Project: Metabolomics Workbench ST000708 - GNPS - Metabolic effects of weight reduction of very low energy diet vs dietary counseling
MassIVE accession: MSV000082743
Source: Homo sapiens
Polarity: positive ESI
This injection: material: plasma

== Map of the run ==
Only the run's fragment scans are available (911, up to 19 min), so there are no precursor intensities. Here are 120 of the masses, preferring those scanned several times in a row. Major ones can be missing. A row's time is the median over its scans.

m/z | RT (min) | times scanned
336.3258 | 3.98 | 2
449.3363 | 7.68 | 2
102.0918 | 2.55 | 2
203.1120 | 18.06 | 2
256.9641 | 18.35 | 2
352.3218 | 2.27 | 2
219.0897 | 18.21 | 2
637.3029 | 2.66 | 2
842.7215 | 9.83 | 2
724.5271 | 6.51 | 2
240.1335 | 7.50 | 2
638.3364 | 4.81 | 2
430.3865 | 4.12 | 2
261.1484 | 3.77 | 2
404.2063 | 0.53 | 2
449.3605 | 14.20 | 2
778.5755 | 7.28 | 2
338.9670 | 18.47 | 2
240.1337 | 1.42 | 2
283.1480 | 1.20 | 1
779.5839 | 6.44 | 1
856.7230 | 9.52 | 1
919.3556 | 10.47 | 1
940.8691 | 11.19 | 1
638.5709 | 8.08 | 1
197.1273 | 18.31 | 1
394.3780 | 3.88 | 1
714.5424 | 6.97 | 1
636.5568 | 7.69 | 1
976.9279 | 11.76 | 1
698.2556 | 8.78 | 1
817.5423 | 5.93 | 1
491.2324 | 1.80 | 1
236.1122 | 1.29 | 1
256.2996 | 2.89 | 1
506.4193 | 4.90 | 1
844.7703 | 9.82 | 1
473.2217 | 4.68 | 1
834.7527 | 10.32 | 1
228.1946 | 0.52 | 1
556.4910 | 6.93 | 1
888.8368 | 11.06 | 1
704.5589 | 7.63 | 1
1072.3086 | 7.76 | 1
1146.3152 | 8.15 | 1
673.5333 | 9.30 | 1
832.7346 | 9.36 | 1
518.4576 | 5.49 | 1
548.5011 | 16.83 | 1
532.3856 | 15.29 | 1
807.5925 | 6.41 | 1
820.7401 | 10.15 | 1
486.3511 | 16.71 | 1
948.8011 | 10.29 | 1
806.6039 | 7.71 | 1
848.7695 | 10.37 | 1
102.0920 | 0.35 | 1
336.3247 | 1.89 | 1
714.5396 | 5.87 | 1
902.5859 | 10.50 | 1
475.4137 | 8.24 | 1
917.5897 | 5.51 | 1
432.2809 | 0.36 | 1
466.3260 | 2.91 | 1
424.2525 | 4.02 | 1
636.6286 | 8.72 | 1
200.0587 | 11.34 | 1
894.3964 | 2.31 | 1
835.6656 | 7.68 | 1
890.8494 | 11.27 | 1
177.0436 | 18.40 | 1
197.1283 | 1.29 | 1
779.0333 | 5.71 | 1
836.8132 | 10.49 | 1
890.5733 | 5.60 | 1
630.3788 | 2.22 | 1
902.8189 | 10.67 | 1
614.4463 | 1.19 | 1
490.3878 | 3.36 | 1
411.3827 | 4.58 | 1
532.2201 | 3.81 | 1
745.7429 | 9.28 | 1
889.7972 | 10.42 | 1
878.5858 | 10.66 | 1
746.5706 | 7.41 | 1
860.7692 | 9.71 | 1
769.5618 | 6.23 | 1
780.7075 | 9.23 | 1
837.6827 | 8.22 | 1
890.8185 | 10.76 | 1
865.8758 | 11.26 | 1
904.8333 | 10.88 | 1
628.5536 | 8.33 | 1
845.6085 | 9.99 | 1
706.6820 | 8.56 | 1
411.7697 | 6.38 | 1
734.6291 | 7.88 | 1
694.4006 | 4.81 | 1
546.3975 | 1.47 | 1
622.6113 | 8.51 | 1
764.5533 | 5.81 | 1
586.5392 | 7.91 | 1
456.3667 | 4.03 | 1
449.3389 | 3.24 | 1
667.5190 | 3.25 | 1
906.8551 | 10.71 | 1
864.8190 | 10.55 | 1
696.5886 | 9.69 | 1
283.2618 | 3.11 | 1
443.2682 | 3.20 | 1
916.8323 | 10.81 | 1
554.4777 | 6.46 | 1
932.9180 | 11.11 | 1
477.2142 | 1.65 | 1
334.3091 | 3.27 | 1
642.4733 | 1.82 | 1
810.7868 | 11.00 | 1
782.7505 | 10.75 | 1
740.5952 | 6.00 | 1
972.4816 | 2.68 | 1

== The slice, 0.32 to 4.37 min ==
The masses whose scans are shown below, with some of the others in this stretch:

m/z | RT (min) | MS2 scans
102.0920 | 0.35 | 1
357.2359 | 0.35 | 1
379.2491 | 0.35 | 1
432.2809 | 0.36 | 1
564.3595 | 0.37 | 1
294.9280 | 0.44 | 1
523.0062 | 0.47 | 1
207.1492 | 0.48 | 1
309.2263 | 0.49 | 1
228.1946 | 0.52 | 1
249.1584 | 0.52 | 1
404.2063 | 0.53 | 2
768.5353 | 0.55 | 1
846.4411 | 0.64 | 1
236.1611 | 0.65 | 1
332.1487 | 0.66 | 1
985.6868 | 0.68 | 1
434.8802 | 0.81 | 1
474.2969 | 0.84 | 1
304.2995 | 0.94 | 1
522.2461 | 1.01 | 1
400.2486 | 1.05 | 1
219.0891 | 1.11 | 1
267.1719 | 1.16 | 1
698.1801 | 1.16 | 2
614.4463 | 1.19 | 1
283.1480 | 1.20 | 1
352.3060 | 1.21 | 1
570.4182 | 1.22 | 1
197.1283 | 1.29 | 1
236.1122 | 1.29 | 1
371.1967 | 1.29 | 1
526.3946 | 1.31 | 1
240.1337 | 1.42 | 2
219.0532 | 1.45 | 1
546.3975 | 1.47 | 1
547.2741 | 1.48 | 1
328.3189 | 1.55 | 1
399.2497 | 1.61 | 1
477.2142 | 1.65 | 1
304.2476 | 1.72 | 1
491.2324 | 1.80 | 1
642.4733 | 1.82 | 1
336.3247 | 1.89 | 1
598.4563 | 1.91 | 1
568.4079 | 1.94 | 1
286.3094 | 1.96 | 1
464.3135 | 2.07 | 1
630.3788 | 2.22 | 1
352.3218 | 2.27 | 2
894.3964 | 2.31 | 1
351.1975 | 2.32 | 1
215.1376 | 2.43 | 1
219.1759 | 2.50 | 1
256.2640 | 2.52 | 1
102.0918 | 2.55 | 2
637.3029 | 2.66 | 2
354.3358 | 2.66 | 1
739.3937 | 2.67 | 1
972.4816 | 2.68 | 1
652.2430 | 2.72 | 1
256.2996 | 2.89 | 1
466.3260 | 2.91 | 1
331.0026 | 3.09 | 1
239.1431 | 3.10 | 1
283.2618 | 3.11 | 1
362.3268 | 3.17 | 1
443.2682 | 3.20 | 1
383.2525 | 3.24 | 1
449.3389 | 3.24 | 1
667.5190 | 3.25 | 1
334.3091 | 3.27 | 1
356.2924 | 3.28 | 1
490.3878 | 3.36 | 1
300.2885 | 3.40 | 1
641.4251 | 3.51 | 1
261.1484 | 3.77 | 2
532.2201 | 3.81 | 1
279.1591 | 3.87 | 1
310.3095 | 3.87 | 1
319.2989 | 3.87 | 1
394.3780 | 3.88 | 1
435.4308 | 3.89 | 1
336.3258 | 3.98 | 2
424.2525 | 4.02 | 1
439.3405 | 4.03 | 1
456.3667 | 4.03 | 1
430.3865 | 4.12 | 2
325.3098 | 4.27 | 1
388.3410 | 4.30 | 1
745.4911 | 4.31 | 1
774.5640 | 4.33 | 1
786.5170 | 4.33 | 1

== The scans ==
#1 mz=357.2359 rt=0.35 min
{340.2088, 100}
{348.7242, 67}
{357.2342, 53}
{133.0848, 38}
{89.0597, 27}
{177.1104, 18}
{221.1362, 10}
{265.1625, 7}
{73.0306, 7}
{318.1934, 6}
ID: Precursor loses NH3 to 340.2088. Fragments with one fitting formula: 89.0597 C4H9O2+. No formula scored well. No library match.

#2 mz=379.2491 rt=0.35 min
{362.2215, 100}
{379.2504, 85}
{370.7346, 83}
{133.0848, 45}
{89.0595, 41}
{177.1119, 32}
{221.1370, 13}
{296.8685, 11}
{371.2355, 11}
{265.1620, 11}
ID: Precursor loses NH3 to 362.2215. Fragments with one fitting formula: 89.0595 C4H9O2+. No formula scored well. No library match.

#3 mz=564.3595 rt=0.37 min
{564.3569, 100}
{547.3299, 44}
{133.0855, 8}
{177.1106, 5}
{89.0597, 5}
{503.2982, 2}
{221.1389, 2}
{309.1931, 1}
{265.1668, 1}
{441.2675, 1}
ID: Likely dodecaethylene glycol, OCCOCCOCCOCCOCCOCCOCCOCCOCCOCCOCCOCCO (C24H50O13, [M+NH4]+). (p = 0.80).
Assigned peaks: 564.3569 precursor; 547.3299 C24H51O13+ (NH3 lost); 221.1389 C10H21O5+ (*CCOCCOCCOCCOCCO); 133.0855 C6H13O3+ (*CCOCCOCCO); 89.0597 C4H9O2+ (*CCOCCO)
Possible structures for C24H50O13 [M+NH4]+ (probability): 80% dodecaethylene glycol, OCCOCCOCCOCCOCCOCCOCCOCCOCCOCCOCCOCCO; 20% other

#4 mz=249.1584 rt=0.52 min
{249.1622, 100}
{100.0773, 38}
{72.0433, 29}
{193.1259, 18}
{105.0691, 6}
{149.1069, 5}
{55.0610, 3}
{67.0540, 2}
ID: Fragments with one fitting formula: 149.1069 C9H13N2+, 105.0691 C8H9+, 72.0433 C3H6NO+. No formula scored well. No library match.

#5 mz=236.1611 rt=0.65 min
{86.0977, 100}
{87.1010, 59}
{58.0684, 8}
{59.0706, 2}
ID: Tentative composition C12H23NNaO2+. Another ion of the same compound would help confirm this.

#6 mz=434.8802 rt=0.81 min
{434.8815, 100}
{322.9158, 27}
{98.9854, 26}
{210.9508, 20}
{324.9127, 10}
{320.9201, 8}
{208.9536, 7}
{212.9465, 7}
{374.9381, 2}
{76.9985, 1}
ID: Reads as inorganic or metal-containing ion. (p = 0.80)

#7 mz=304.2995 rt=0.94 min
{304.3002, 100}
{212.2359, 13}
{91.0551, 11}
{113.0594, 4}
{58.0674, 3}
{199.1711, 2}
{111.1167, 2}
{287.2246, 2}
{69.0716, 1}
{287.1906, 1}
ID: Tentative composition C21H38N+. This spectrum alone may not be enough to confirm it.

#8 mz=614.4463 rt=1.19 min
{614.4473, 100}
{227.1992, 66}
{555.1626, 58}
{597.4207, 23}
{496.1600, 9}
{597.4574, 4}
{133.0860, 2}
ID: Tentatively CCCCCCCCCCCC(=O)OCCOCCOCCOCCOCCOCCOCCOCCOCCO or a related isomer (C30H60O11, [M+NH4]+). (p = 0.65).
Assigned peaks: 614.4473 precursor; 597.4207 C30H61O11+ (NH3 lost); 227.1992 C14H27O2+

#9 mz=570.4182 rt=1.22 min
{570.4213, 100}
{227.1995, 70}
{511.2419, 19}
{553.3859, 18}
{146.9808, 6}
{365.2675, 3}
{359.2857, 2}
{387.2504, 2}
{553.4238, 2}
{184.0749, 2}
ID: Tentatively CCCCCCCCCCCC(=O)OCCOCCOCCOCCOCCOCCOCCOCCO or a related isomer (C28H56O10, [M+NH4]+). (p = 0.60).
Assigned peaks: 570.4213 precursor; 227.1995 C14H27O2+

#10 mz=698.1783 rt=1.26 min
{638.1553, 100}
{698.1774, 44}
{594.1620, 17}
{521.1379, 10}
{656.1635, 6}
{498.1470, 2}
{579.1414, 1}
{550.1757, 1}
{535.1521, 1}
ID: Precursor loses C2H4O2 to 638.1553. Formula candidates: C26H36NO21+ 0.09. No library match.

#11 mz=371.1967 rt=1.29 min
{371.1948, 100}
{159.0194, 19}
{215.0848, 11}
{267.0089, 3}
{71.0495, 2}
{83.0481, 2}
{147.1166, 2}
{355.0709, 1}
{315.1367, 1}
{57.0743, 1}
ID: Reads as metal adduct ion. (p = 0.51)

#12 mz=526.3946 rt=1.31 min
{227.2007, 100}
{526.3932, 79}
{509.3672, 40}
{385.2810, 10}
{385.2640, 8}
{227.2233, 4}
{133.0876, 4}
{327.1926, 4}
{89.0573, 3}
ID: [M+NH4]+ of C26H52O9; probably CCCCCCCCCCCC(=O)OCCOCCOCCOCCOCCOCCOCCO or a near isomer. (p = 0.72). Likely class: Fatty Acyls.
Assigned peaks: 526.3932 precursor; 509.3672 C26H53O9+ (NH3 lost); 227.2007 C14H27O2+

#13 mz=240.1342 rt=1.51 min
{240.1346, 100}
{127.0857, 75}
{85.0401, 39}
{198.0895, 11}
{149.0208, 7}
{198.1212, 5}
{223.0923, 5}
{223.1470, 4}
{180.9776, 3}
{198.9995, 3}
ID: Fragments with one fitting formula: 85.0401 C3H5N2O+. Formula candidates: C11H18N3O3+ 0.11. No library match.

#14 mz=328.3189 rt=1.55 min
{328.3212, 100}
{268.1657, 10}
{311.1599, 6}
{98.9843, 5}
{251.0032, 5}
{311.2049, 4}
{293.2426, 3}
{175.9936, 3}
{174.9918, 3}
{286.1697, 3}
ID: No formula scored well. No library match.

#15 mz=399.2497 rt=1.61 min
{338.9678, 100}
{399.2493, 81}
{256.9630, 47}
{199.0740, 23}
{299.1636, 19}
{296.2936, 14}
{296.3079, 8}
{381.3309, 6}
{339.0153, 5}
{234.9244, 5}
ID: Tentative composition C18H40O7P+.

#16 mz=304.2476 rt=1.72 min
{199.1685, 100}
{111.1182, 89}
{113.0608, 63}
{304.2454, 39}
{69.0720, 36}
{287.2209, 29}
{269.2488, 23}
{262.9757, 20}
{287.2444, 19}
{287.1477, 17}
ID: Precursor loses NH3 to 287.2209. No formula scored well. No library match.

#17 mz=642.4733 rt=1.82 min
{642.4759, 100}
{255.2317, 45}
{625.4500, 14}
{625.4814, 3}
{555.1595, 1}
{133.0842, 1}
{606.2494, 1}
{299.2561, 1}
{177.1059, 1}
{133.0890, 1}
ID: Tentative composition C32H68NO11+. (p = 0.54).
Assigned peaks: 642.4759 precursor; 625.4500 C32H65O11+ (NH3 lost); 255.2317 C16H31O2+

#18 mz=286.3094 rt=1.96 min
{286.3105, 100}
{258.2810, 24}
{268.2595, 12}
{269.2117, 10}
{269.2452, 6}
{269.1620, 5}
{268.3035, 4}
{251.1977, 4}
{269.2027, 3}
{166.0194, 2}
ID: No formula scored well. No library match.

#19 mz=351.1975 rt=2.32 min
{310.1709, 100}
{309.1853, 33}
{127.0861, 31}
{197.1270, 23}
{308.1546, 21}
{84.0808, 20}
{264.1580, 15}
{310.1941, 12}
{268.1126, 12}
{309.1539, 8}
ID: Precursor loses C2H2O to 309.1853. Fragments with one fitting formula: 84.0808 C5H10N+. No formula scored well. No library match.

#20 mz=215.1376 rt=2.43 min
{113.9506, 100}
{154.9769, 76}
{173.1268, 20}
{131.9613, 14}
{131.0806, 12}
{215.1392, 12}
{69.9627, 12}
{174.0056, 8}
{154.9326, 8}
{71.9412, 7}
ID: Precursor loses C2H2O to 173.1268. Fragments with one fitting formula: 131.0806 C5H11N2O2+. No formula scored well. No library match.

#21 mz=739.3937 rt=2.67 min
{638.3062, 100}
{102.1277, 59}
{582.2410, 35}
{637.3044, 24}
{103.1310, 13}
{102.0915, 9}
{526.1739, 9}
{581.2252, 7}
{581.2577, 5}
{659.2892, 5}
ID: Fragments with one fitting formula: 102.1277 C6H16N+, 102.0915 C5H12NO+. No formula scored well. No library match.

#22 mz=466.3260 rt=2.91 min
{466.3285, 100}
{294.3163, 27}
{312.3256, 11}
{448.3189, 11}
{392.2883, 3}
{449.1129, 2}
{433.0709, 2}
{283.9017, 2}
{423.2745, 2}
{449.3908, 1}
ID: Tentative composition C23H49NO6P+. A better scan would help confirm this. (p = 0.66).
Assigned peaks: 466.3285 precursor; 448.3189 C23H47NO5P+ (H2O lost); 312.3256 C20H42NO+; 294.3163 C20H40N+
Possible structures for C23H48NO6P [M+H]+ (probability): 7% CCCCCCCCC=CCCCCCCCCNCCOP(=O)(O)OCC(O)CO (in silico); 4% CCCCCCCCC=CCCCCCCCCC(CN)OP(=O)(O)OCC(O)CO; 89% other

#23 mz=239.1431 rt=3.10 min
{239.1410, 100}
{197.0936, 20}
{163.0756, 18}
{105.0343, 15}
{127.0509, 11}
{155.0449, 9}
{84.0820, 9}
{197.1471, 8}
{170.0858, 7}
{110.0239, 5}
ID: No formula scored well. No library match.

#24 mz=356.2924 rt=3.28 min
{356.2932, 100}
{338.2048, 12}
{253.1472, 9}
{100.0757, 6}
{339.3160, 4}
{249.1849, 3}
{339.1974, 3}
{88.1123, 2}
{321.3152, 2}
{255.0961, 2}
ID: Tentative composition C22H39NNaO+. Another ion of the same compound would help confirm this.

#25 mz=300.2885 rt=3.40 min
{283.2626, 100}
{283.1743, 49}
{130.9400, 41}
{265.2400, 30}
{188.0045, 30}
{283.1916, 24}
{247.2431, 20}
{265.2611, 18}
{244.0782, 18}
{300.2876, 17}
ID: Tentative composition C18H38NO2+. Some main peaks are unassigned, so the spectrum may be mixed.

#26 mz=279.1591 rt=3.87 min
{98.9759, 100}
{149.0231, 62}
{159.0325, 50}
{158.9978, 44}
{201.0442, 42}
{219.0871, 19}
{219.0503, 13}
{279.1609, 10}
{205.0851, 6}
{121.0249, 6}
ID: Likely calcium adduct ion: CaC10H27N2O4+. (p = 0.73)

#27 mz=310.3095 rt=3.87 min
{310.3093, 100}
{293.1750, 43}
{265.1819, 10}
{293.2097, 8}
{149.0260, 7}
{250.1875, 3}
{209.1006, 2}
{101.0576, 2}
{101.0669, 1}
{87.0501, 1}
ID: Tentative composition C20H40NO+. A better scan would help confirm this.

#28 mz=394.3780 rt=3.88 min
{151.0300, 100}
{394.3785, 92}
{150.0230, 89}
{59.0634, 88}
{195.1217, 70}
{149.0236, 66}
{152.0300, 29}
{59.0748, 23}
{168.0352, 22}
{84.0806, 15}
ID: Fragments with one fitting formula: 84.0806 C5H10N+. No formula scored well. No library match.

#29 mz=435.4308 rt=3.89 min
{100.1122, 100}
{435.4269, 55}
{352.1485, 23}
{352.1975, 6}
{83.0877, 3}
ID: Tentative composition C28H55N2O+. A better scan would help confirm this. (p = 0.72).
Assigned peaks: 435.4269 precursor; 100.1122 C6H14N+

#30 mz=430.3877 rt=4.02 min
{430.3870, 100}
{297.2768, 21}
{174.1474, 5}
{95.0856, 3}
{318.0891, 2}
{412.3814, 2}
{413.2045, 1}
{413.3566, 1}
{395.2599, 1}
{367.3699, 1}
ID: Tentative composition C25H52NO4+. A better scan would help confirm this. (p = 0.79).
Assigned peaks: 430.3870 precursor; 297.2768 C19H37O2+; 95.0856 C7H11+

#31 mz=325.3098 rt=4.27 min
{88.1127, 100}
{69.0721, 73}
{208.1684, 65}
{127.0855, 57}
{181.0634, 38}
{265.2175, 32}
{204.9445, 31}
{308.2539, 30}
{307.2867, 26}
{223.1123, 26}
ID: Tentative composition C21H41O2+. A better scan would help confirm this.

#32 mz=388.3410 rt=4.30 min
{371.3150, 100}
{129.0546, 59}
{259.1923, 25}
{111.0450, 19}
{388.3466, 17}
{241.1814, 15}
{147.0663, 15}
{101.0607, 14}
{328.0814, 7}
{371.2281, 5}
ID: Tentative composition C22H46NO4+. Another ion of the same compound would help confirm this. (p = 0.76).
Assigned peaks: 371.3150 C22H43O4+ (NH3 lost); 129.0546 C6H9O3+

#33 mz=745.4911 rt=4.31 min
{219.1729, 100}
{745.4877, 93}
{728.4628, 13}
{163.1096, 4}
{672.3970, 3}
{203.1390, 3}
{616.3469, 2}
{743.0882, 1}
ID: Tentatively CC(C)(C)c1cc(Cn2c(=O)n(Cc3cc(C(C)(C)C)c(O)c(C(C)(C)C)c3)c(=O)n(Cc3cc(C(C)(C)C)c(O)c(C(C)(C)C)c3)c2=O)ccc1O (C44H61N3O6, [M+NH4]+). (p = 0.67).
Assigned peaks: 745.4877 precursor; 728.4628 C44H62N3O6+ (NH3 lost)
Possible structures for C44H61N3O6 [M+NH4]+ (probability): 67% CC(C)(C)c1cc(Cn2c(=O)n(Cc3cc(C(C)(C)C)c(O)c(C(C)(C)C)c3)c(=O)n(Cc3cc(C(C)(C)C)c(O)c(C(C)(C)C)c3)c2=O)ccc1O; 33% other

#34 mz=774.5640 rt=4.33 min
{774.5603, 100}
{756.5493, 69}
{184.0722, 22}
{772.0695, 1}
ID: Likely the lipid PC 34:2;O (C42H80NO9P, [M+H]+). (p = 0.75).
Assigned peaks: 774.5603 precursor; 756.5493 C42H79NO8P+ (H2O lost); 184.0722 C5H15NO4P+

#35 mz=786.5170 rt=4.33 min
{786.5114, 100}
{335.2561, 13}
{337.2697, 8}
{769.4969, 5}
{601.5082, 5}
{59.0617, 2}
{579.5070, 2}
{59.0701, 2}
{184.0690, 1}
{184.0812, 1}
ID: Tentative composition C46H68N5O6+. Another ion of the same compound would help confirm this. (p = 0.84).
Assigned peaks: 786.5114 precursor; 601.5082 C41H65N2O+; 337.2697 C16H37N2O5+; 184.0812 C5H14NO6+

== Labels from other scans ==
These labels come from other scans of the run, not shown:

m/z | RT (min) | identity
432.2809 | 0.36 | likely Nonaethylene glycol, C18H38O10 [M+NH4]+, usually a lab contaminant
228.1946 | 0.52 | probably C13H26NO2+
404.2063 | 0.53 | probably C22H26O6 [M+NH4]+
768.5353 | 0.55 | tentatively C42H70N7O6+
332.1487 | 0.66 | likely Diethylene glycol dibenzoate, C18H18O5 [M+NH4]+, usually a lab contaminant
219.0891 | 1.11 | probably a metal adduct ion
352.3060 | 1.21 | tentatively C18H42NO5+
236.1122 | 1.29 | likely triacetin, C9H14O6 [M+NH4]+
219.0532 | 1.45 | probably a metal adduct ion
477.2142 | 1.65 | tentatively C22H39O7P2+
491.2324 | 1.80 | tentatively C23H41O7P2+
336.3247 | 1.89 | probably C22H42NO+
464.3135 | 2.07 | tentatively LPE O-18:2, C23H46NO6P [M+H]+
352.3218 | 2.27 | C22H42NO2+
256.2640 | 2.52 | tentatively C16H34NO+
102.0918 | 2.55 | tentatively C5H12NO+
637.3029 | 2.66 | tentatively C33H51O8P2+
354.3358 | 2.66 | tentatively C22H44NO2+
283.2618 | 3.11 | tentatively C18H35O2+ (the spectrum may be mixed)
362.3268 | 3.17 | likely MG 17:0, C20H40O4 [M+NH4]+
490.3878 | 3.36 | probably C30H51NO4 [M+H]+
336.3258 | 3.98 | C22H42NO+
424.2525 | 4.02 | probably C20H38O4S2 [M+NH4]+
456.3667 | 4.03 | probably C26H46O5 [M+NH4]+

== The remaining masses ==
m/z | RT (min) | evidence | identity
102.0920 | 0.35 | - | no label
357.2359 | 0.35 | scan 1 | no label
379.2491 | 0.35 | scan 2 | no label
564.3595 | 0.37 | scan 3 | likely dodecaethylene glycol, C24H50O13 [M+NH4]+, usually a lab contaminant
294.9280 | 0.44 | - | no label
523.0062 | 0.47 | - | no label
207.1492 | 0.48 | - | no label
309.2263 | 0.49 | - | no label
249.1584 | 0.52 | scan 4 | no label
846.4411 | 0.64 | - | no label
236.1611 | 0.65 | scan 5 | tentatively C12H23NNaO2+
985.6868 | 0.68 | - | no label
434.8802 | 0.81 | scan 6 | probably an inorganic or metal-containing ion
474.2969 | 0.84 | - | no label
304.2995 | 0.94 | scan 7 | tentatively C21H38N+
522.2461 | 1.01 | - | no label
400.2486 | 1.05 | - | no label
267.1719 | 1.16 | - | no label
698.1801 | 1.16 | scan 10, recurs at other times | no label (perhaps background, or a peak's tail)
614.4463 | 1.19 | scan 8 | tentatively CCCCCCCCCCCC(=O)OCCOCCOCCOCCOCCOCCOCCOCCOCCO or an isomer, C30H60O11 [M+NH4]+, usually a lab contaminant
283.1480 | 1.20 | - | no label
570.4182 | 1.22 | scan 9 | tentatively CCCCCCCCCCCC(=O)OCCOCCOCCOCCOCCOCCOCCOCCO or an isomer, C28H56O10 [M+NH4]+, usually a lab contaminant
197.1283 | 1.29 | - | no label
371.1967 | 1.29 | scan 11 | probably a metal adduct ion
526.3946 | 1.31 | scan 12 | likely CCCCCCCCCCCC(=O)OCCOCCOCCOCCOCCOCCOCCO or an isomer, C26H52O9 [M+NH4]+, usually a lab contaminant
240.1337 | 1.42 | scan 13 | no label
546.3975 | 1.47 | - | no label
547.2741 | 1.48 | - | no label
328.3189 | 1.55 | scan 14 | no label
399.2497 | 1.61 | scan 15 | tentatively C18H40O7P+
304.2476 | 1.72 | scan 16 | no label
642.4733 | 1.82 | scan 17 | tentatively C32H68NO11+
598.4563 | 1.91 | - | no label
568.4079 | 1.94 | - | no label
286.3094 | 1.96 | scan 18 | no label
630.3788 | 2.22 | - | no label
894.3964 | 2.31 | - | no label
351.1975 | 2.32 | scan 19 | no label
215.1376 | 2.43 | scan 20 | no label
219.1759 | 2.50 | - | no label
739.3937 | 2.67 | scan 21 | no label
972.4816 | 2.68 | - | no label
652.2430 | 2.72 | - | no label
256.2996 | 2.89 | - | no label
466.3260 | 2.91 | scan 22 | tentatively C23H49NO6P+
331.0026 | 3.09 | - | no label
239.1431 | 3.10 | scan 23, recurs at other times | no label (perhaps background, or a peak's tail)
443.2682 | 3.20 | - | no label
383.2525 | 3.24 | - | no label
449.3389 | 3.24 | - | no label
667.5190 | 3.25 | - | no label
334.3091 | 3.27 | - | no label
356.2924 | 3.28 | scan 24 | tentatively C22H39NNaO+
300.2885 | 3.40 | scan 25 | tentatively C18H38NO2+ (the spectrum may be mixed)
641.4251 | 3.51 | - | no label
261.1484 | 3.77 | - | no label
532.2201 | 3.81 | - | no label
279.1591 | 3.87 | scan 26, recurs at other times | probably a calcium adduct ion (perhaps background, or a peak's tail)
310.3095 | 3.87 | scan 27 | tentatively C20H40NO+
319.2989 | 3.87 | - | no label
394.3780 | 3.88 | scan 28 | no label
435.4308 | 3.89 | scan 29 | tentatively C28H55N2O+
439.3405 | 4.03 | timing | probably [M+H]+ of the molecule that gives 456.3667 (C26H46O5)
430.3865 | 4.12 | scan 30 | tentatively C25H52NO4+
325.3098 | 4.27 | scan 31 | tentatively C21H41O2+
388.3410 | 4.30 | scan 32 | tentatively C22H46NO4+
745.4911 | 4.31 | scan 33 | tentatively CC(C)(C)c1cc(Cn2c(=O)n(Cc3cc(C(C)(C)C)c(O)c(C(C)(C)C)c3)c(=O)n(Cc3cc(C(C)(C)C)c(O)c(C(C)(C)C)c3)c2=O)ccc1O, C44H61N3O6 [M+NH4]+, usually a lab contaminant
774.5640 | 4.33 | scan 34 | likely PC 34:2;O, C42H80NO9P [M+H]+
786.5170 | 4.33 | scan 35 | tentatively C46H68N5O6+

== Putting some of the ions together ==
- At 4.03 min, 2 masses probably come from one molecule, C26H46O5: 456.3667 [M+NH4]+ and 439.3405 [M+H]+.